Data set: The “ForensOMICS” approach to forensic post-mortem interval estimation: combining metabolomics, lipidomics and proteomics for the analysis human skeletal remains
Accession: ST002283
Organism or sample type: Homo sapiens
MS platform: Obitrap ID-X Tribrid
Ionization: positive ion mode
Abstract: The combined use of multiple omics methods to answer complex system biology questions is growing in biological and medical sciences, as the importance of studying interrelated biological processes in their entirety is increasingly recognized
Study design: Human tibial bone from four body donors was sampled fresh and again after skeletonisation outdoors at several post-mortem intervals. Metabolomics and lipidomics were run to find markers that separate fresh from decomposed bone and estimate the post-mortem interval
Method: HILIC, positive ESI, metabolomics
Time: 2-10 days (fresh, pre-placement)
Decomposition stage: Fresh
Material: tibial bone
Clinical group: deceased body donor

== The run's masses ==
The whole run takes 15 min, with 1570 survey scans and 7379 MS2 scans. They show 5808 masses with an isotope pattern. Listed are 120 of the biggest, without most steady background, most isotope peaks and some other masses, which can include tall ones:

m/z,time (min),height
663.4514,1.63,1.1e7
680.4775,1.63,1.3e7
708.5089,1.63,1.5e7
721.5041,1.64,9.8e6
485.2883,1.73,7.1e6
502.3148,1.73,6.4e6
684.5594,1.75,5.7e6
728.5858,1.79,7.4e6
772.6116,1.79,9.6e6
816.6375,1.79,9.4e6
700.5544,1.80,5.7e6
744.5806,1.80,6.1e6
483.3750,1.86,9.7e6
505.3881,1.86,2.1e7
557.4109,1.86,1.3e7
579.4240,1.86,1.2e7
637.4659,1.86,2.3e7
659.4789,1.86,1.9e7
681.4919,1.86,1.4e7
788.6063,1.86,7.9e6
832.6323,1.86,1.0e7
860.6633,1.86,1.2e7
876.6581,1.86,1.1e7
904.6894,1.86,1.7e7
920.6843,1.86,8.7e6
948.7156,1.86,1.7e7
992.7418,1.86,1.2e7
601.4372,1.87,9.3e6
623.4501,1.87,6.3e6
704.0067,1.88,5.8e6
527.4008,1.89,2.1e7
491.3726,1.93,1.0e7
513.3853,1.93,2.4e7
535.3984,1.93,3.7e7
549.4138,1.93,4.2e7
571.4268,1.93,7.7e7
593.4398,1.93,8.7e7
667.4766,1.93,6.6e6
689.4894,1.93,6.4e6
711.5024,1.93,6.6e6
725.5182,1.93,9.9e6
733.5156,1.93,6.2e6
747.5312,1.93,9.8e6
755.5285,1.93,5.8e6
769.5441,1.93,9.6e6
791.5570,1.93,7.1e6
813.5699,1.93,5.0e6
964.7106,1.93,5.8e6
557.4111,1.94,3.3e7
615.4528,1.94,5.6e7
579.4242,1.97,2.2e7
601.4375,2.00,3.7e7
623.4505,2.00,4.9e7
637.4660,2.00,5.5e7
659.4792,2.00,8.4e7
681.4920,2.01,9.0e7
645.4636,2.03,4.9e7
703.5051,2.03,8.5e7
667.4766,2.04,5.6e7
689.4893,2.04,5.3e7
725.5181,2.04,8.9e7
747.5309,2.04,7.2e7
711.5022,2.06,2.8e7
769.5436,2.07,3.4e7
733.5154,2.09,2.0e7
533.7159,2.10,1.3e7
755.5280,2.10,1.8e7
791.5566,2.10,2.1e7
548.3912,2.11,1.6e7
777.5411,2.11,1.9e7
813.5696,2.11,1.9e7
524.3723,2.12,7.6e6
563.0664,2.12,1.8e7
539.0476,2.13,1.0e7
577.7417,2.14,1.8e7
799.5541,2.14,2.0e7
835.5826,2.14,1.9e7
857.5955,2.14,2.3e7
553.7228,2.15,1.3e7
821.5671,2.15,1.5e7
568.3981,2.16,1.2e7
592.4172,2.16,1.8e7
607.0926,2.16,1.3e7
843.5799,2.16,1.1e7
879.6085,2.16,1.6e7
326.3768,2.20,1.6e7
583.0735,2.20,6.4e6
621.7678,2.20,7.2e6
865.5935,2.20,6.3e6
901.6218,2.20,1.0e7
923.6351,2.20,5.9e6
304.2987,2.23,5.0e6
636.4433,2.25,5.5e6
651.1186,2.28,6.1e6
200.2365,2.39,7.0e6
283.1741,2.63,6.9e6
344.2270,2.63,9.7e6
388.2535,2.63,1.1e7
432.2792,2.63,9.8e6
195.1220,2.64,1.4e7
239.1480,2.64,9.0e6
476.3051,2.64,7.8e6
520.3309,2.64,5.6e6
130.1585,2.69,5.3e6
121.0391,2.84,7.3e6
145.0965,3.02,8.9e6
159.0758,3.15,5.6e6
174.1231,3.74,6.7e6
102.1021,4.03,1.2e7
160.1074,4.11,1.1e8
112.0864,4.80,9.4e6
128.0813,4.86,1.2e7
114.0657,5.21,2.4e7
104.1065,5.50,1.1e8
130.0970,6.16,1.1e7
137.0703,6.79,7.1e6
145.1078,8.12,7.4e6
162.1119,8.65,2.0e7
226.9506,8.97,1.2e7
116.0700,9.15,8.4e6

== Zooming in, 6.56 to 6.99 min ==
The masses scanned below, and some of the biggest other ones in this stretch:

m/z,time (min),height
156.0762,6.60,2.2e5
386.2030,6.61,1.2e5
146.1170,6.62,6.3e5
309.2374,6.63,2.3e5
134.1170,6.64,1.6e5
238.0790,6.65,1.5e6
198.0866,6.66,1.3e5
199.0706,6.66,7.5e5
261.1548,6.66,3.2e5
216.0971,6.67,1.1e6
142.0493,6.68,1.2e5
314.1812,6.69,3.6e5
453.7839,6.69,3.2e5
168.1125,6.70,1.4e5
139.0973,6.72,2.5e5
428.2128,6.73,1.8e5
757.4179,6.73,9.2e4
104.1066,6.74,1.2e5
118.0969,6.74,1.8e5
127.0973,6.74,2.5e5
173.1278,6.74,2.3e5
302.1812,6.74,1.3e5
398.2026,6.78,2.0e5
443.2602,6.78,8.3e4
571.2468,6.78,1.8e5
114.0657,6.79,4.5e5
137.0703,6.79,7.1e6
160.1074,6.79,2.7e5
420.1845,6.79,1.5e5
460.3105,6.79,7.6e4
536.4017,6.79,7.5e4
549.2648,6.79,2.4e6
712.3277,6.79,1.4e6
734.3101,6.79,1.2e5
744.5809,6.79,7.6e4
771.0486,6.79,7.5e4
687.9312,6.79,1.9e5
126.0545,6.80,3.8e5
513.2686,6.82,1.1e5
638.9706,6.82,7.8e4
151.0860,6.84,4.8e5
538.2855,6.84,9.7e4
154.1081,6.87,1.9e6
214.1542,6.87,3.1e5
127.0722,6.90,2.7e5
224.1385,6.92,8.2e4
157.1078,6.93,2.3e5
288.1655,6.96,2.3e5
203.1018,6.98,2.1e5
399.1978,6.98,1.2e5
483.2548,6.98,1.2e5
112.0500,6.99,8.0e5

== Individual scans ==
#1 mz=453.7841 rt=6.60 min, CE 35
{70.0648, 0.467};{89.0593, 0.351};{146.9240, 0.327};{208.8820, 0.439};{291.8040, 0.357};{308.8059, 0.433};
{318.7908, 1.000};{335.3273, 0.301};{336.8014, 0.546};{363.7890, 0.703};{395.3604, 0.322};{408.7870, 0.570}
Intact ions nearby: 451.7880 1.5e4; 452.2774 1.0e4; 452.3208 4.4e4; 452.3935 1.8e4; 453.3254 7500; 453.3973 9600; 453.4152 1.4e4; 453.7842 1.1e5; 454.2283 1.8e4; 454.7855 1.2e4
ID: Reads as inorganic or metal-containing ion. Estimated probability 0.65.

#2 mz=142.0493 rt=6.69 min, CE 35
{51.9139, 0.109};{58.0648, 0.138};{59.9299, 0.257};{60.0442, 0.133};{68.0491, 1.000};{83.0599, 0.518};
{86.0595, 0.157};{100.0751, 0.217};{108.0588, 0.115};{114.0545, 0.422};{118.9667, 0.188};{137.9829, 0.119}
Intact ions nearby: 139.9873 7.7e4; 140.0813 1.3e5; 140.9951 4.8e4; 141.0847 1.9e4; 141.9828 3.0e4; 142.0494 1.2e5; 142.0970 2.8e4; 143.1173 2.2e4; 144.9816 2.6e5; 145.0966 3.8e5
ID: Assigned ions: 114.0545 C5H8NO2+, 86.0595 C4H8NO+, 68.0491 C4H6N+, 58.0648 C3H8N+. Composition C6H8NO3+; not identified further. Estimated probability 0.98.

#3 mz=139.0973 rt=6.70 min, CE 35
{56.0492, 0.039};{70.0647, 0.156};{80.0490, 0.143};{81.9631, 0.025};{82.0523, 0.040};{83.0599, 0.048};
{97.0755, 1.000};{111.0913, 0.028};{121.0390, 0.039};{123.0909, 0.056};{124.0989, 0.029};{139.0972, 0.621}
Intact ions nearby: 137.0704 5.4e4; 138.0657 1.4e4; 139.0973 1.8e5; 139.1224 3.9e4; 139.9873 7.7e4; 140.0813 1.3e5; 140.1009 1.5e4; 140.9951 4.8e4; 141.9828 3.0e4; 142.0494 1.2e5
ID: Assigned ions: 97.0755 C5H9N2+, 83.0599 C4H7N2+, 80.0490 C5H6N+, 70.0647 C4H8N+. C6H11N4+; most likely C6H10N4 as [M+H]+. No structure assigned. Estimated probability 0.89.
Possible structures for C6H10N4 [M+H]+ (probability): 3,5-dimethylpyrazole-1-carboximidamide, Cc1cc(C)n(C(=N)N)n1 (0.10); 1,7-dimethyl-3H-1,3,5-triazepin-2-imine, CC1=CN=CNC(=N)N1C (0.04); other (0.86)

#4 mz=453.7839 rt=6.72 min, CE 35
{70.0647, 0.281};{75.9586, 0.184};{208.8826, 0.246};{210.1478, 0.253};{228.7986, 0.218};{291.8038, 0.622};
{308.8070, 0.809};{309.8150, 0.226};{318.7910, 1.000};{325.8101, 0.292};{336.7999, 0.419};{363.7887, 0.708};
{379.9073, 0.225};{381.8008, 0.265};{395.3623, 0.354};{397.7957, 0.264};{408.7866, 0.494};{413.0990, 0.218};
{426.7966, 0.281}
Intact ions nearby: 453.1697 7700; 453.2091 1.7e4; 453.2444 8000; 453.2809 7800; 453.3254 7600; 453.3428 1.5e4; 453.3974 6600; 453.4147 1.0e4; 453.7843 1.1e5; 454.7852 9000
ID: Reads as inorganic or metal-containing ion. Estimated probability 0.80.

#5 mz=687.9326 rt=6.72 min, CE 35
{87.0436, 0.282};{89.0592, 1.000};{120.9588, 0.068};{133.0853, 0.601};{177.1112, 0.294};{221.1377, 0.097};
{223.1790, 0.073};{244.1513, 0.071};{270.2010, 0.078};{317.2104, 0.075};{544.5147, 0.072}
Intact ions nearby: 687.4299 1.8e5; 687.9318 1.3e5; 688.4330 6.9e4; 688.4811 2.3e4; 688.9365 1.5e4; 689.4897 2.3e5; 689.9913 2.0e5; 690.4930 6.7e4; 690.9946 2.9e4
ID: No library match. Formula: undetermined. The spectrum may be mixed.

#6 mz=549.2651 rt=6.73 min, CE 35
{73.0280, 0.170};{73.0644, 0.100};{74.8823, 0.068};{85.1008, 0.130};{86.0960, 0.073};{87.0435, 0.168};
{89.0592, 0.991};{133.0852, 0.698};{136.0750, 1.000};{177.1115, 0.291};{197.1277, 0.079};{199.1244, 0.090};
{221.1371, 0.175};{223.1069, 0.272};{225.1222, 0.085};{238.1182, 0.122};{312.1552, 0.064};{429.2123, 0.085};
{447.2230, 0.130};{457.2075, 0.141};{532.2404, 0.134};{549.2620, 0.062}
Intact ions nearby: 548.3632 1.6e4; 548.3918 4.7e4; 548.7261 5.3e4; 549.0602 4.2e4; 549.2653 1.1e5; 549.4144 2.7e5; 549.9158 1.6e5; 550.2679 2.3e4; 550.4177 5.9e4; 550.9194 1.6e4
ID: Peaks explained: 223.1069 C11H15N2O3+, 221.1371 C10H21O5+, 136.0750 C8H10NO+, 133.0852 C6H13O3+, 89.0592 C4H9O2+, 73.0280 C3H5O2+. C25H37N6O8+; most likely C25H33N5O8 as [M+NH4]+. No structure assigned. Estimated probability 0.71. The spectrum may be mixed.

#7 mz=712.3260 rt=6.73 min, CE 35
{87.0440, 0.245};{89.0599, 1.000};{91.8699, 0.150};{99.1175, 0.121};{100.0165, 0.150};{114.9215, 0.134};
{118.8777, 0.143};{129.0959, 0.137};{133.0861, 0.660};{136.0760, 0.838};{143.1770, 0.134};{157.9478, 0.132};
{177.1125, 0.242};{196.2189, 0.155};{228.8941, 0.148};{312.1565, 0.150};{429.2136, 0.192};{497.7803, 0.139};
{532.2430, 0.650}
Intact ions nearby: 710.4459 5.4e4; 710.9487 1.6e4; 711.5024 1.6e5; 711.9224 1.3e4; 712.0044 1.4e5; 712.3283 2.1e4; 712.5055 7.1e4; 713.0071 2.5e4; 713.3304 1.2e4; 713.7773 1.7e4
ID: C34H46N7O10+; most likely C34H45N7O10 as [M+H]+. No structure assigned. This scan alone may not settle the call. Estimated probability 0.82. The spectrum may be mixed.

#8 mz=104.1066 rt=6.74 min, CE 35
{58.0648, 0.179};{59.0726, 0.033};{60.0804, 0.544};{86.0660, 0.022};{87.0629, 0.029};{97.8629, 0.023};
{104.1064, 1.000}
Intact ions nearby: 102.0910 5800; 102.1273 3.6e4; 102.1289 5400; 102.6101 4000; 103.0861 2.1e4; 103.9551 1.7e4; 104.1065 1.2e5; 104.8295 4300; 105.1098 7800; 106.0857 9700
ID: Assigned product ions: 60.0804 C3H10N+, 58.0648 C3H8N+. Tentatively Choline, C[N+](C)(C)CCO (C5H14NO, [M]+). Estimated probability 0.58.
Possible structures for C5H14NO [M]+ (probability): Choline, C[N+](C)(C)CCO (0.58); other (0.42)

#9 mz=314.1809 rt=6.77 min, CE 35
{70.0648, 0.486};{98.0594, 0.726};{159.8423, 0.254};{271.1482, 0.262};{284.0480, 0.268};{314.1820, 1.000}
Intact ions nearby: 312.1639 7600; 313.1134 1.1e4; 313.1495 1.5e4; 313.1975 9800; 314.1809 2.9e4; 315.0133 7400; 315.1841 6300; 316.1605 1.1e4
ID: C13H24N5O4+; most likely C13H23N5O4 as [M+H]+. No structure assigned. Estimated probability 0.92. Likely class: Carboxylic acids and derivatives. This scan alone may not settle the call.
Possible structures for C13H23N5O4 [M+H]+ (probability): COC(=O)C(CCCN=C(N)N)NC(=O)C1CCCN1C=O (in silico) (0.14); other (0.86)

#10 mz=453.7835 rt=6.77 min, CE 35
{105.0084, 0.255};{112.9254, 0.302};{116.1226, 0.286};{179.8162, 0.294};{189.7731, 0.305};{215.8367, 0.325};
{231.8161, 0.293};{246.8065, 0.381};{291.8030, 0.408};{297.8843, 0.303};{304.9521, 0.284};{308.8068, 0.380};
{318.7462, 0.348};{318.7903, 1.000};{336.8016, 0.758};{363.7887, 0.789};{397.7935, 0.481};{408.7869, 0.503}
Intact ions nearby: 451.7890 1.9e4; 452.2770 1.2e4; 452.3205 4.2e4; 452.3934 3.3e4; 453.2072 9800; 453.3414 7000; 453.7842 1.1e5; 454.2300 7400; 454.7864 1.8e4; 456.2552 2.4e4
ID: Reads as inorganic or metal-containing ion. Estimated probability 0.65.

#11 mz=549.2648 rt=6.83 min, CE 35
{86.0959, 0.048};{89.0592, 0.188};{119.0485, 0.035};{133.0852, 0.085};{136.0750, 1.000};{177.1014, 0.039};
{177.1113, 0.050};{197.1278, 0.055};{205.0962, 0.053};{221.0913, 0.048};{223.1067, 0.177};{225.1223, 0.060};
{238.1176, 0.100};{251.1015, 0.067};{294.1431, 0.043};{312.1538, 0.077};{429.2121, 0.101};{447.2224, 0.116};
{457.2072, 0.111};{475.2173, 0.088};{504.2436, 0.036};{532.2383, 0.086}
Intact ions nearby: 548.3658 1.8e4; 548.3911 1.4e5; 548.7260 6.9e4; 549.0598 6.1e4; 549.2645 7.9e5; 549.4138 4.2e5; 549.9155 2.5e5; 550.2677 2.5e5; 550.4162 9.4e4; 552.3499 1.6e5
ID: Assigned ions: 136.0750 C8H10NO+, 89.0592 C4H9O2+. C25H37N6O8+; most likely C25H36N6O8 as [M+H]+. No structure assigned. Estimated probability 0.91.

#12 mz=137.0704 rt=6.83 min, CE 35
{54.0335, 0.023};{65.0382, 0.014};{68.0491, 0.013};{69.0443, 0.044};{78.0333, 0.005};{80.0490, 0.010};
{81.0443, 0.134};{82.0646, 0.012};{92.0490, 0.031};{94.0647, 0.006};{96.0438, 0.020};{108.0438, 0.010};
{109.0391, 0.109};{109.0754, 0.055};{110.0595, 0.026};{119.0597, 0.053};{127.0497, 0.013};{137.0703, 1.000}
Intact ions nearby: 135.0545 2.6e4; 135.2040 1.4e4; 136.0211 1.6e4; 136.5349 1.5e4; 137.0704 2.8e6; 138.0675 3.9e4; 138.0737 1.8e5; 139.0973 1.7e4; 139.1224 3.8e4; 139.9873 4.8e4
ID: Fragment formulas: 109.0391 C5H5N2O+, 81.0443 C4H5N2+. Composition C7H9N2O+; not identified further. Estimated probability 1.00.

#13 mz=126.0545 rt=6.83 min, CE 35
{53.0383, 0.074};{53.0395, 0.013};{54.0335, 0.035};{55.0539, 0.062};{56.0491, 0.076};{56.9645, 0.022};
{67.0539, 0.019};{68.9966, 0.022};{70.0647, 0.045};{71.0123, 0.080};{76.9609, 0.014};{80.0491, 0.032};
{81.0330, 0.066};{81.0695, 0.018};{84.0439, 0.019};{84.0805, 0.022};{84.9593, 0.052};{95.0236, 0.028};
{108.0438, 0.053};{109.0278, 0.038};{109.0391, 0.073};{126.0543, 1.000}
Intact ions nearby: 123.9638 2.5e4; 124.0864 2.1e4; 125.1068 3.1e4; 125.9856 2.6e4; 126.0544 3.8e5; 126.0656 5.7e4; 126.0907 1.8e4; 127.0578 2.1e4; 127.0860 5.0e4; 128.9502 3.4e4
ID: Assigned product ions: 71.0123 C3H3O2+, 56.0491 C3H6N+. C6H8NO2+; most likely C6H7NO2 as [M+H]+. No structure assigned. Estimated probability 0.94.
Possible structures for C6H7NO2 [M+H]+ (probability): 2-methyl-4H-1,4-oxazepin-5-one, CC1=CNC(=O)C=CO1 (0.06); Cc1occc(=O)c1N (in silico) (0.04); Cc1c(N)occc1=O (in silico) (0.03); other (0.87)

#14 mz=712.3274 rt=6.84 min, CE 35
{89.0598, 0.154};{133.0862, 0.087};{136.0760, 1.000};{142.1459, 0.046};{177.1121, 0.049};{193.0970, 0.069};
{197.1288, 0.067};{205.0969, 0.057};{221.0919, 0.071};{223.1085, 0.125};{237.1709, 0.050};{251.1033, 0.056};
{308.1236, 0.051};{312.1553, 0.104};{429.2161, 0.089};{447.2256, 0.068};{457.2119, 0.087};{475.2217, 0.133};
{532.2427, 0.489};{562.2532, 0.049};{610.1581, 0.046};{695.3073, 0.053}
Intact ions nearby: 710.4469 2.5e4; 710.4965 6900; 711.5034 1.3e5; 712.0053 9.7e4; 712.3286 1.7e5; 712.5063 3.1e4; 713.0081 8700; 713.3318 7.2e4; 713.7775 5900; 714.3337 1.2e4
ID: Assigned ions: 475.2217 C28H31N2O5+, 312.1553 C15H18N7O+. Ion formula probably C34H46N7O10+. Estimated probability 0.51.

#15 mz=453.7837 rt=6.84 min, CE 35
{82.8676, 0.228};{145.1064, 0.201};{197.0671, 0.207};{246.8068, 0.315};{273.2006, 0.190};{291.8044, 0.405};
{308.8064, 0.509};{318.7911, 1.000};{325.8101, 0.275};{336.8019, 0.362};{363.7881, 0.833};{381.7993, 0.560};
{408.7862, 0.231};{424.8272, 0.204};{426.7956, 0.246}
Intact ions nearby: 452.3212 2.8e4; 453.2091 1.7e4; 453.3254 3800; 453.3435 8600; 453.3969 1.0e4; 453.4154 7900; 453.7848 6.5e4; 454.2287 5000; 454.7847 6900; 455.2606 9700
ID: Reads as inorganic or metal-containing ion. Estimated probability 0.80.

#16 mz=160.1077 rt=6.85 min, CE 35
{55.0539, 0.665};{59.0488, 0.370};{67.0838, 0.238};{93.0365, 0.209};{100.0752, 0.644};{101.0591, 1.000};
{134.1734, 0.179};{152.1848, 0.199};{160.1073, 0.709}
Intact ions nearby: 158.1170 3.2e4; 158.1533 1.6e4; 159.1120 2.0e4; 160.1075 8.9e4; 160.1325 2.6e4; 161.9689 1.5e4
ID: Assigned product ions: 101.0591 C5H9O2+, 100.0752 C5H10NO+, 59.0488 C3H7O+, 55.0539 C4H7+. C6H14N3O2+; most likely C6H13N3O2 as [M+H]+. No structure assigned. Estimated probability 0.97.
Possible structures for C6H13N3O2 [M+H]+ (probability): delta-guanidinovaleric acid, N=C(N)NCCCCC(=O)O (0.22); other (0.78)

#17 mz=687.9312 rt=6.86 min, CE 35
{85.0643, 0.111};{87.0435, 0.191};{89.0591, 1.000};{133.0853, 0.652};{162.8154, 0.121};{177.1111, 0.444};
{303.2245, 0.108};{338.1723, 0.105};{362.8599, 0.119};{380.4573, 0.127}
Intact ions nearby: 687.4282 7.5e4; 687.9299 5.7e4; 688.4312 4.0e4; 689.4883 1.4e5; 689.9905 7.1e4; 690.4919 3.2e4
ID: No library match. Formula: undetermined. The spectrum may be mixed.

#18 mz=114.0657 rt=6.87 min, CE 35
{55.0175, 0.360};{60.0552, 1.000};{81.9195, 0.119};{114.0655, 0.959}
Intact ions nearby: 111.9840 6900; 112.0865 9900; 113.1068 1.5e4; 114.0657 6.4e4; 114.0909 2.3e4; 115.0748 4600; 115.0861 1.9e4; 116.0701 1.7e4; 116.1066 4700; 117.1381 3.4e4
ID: C4H8N3O+; most likely C4H7N3O as [M+H]+. No structure assigned. Estimated probability 0.77.
Possible structures for C4H7N3O [M+H]+ (probability): N-(diaminomethylidene)prop-2-enamide, C=CC(=O)N=C(N)N (0.09); N-methanehydrazonoylprop-2-enamide, C=CC(=O)NC=NN (0.04); 2-(3-oxoprop-1-enyl)guanidine, NC(N)=NC=CC=O (0.03); other (0.84)

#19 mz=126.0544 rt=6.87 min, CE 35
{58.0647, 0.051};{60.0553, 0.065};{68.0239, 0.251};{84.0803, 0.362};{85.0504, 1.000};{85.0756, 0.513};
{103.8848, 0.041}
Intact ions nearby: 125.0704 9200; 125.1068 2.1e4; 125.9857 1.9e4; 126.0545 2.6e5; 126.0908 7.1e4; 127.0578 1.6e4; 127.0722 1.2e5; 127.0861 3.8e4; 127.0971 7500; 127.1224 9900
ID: Composition C6H8NO2+; not identified further. This scan alone may not settle the call. Much of the strong signal is not assigned to this ion.

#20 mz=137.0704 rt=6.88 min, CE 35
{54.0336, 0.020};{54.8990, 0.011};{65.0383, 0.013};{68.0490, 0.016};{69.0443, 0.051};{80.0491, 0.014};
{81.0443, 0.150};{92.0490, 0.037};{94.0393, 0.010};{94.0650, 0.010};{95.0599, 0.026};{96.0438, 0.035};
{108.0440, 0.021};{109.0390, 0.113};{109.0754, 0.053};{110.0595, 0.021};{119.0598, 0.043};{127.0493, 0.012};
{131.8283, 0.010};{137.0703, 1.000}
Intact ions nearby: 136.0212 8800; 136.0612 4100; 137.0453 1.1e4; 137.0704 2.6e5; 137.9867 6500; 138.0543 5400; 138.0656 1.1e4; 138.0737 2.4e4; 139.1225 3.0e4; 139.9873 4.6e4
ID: Fragments: 119.0598 C7H7N2+, 109.0754 C6H9N2+, 109.0390 C5H5N2O+, 92.0490 C6H6N+, 81.0443 C4H5N2+, 69.0443 C3H5N2+. Composition C7H9N2O+; not identified further. Estimated probability 1.00.

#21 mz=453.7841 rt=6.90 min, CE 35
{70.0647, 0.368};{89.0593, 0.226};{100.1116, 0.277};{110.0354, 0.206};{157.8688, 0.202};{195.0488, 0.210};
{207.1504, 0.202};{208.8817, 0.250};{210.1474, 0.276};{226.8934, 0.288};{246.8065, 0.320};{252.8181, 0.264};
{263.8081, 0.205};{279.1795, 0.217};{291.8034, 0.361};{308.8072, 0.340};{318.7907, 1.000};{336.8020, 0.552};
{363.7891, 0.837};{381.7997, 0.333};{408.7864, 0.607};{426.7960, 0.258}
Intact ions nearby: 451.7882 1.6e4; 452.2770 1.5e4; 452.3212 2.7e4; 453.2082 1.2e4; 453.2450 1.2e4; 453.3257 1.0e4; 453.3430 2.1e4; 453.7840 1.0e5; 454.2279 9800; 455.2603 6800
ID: Reads as inorganic or metal-containing ion. Estimated probability 0.65.

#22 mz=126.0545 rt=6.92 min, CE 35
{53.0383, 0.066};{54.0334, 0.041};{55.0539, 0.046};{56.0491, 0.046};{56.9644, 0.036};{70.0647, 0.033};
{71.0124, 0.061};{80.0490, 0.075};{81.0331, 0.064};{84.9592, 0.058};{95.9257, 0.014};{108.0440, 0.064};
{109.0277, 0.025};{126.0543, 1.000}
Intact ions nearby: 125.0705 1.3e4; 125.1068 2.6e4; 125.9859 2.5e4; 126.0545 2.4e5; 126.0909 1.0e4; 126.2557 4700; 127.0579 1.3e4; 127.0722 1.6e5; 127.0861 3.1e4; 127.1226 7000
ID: Fragments: 108.0440 C6H6NO+, 80.0490 C5H6N+, 53.0383 C4H5+. C6H8NO2+; most likely C6H7NO2 as [M+H]+. No structure assigned. Estimated probability 0.77.
Possible structures for C6H7NO2 [M+H]+ (probability): 2-methyl-4H-1,4-oxazepin-5-one, CC1=CNC(=O)C=CO1 (0.05); 5-hydroxy-2-methyl-3H-pyridin-4-one, CC1=NC=C(O)C(=O)C1 (0.04); 5-hydroxy-6-methyl-3H-pyridin-4-one, CC1=C(O)C(=O)CC=N1 (0.03); other (0.88)

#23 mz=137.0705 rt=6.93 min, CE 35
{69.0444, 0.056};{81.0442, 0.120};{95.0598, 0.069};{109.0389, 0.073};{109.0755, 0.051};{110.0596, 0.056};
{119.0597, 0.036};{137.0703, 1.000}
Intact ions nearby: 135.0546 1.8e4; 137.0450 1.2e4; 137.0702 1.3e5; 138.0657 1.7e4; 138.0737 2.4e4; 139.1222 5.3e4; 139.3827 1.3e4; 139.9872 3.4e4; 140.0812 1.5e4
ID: Assigned ions: 109.0389 C5H5N2O+, 95.0598 C5H7N2+, 81.0442 C4H5N2+, 69.0444 C3H5N2+. Composition C7H9N2O+; not identified further. Estimated probability 1.00.

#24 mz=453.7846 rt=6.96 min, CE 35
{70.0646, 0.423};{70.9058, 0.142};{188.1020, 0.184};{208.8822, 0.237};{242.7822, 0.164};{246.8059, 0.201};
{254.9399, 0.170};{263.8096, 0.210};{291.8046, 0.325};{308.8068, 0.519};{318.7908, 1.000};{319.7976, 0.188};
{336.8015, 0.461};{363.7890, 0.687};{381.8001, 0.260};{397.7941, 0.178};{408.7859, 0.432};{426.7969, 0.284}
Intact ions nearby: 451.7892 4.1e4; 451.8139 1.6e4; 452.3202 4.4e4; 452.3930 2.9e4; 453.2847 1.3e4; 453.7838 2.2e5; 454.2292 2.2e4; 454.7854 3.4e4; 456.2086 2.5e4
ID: Reads as inorganic or metal-containing ion. Estimated probability 0.80.

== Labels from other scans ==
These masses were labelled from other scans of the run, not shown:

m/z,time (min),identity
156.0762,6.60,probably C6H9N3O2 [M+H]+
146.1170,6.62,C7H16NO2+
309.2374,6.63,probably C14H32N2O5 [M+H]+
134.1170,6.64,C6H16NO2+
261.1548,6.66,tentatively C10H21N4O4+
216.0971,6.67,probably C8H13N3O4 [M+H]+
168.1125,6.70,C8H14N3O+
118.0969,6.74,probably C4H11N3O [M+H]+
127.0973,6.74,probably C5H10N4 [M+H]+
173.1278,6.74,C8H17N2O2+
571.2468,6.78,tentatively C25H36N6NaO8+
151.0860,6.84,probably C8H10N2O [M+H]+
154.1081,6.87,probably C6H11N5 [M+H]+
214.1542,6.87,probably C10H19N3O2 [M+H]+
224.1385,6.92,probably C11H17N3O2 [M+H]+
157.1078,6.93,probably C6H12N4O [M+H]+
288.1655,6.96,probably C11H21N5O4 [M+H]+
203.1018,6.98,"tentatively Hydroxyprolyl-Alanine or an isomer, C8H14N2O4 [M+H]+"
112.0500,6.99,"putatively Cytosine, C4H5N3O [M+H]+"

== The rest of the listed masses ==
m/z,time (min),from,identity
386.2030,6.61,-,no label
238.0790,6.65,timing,probably [M+Na]+ of the molecule that gives 216.0971 (C8H13N3O4)
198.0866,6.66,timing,probably [M+H-H2O]+ of the molecule that gives 216.0971 (C8H13N3O4)
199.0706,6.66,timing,probably [M+H-NH3]+ of the molecule that gives 216.0971 (C8H13N3O4)
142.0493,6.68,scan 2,C6H8NO3+
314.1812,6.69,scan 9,probably C13H23N5O4 [M+H]+
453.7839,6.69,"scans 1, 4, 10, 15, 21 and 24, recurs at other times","probably an inorganic or metal-containing ion (perhaps background, or a peak's tail)"
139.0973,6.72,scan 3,probably C6H10N4 [M+H]+
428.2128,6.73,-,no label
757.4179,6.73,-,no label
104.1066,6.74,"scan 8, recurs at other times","tentatively Choline, C5H14NO [M]+ (perhaps background, or a peak's tail)"
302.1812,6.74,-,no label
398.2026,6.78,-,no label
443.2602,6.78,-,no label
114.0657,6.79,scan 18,probably C4H7N3O [M+H]+
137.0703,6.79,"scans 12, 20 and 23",C7H9N2O+
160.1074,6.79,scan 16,probably C6H13N3O2 [M+H]+
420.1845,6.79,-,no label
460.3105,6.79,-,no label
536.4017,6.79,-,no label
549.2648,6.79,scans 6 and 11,probably C25H33N5O8 [M+NH4]+ (the spectrum may be mixed)
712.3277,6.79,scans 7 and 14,probably C34H45N7O10 [M+H]+ (the spectrum may be mixed)
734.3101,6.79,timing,probably [M+Na]+ of the molecule that gives 712.3277 (C34H45N7O10)
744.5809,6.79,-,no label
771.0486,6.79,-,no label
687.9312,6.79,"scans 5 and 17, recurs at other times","no label (perhaps background, or a peak's tail)"
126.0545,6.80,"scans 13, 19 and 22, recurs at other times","probably C6H7NO2 [M+H]+ (perhaps background, or a peak's tail)"
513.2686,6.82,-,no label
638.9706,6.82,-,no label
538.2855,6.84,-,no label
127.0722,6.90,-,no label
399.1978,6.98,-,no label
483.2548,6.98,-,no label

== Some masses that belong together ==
- At 6.67 min, 4 masses probably come from one molecule, C8H13N3O4: 216.0971 [M+H]+, 238.0790 [M+Na]+, 198.0866 [M+H-H2O]+ and 199.0706 [M+H-NH3]+.
- At 6.79 min, 2 masses probably come from one molecule, C34H45N7O10: 712.3277 [M+H]+ and 734.3101 [M+Na]+.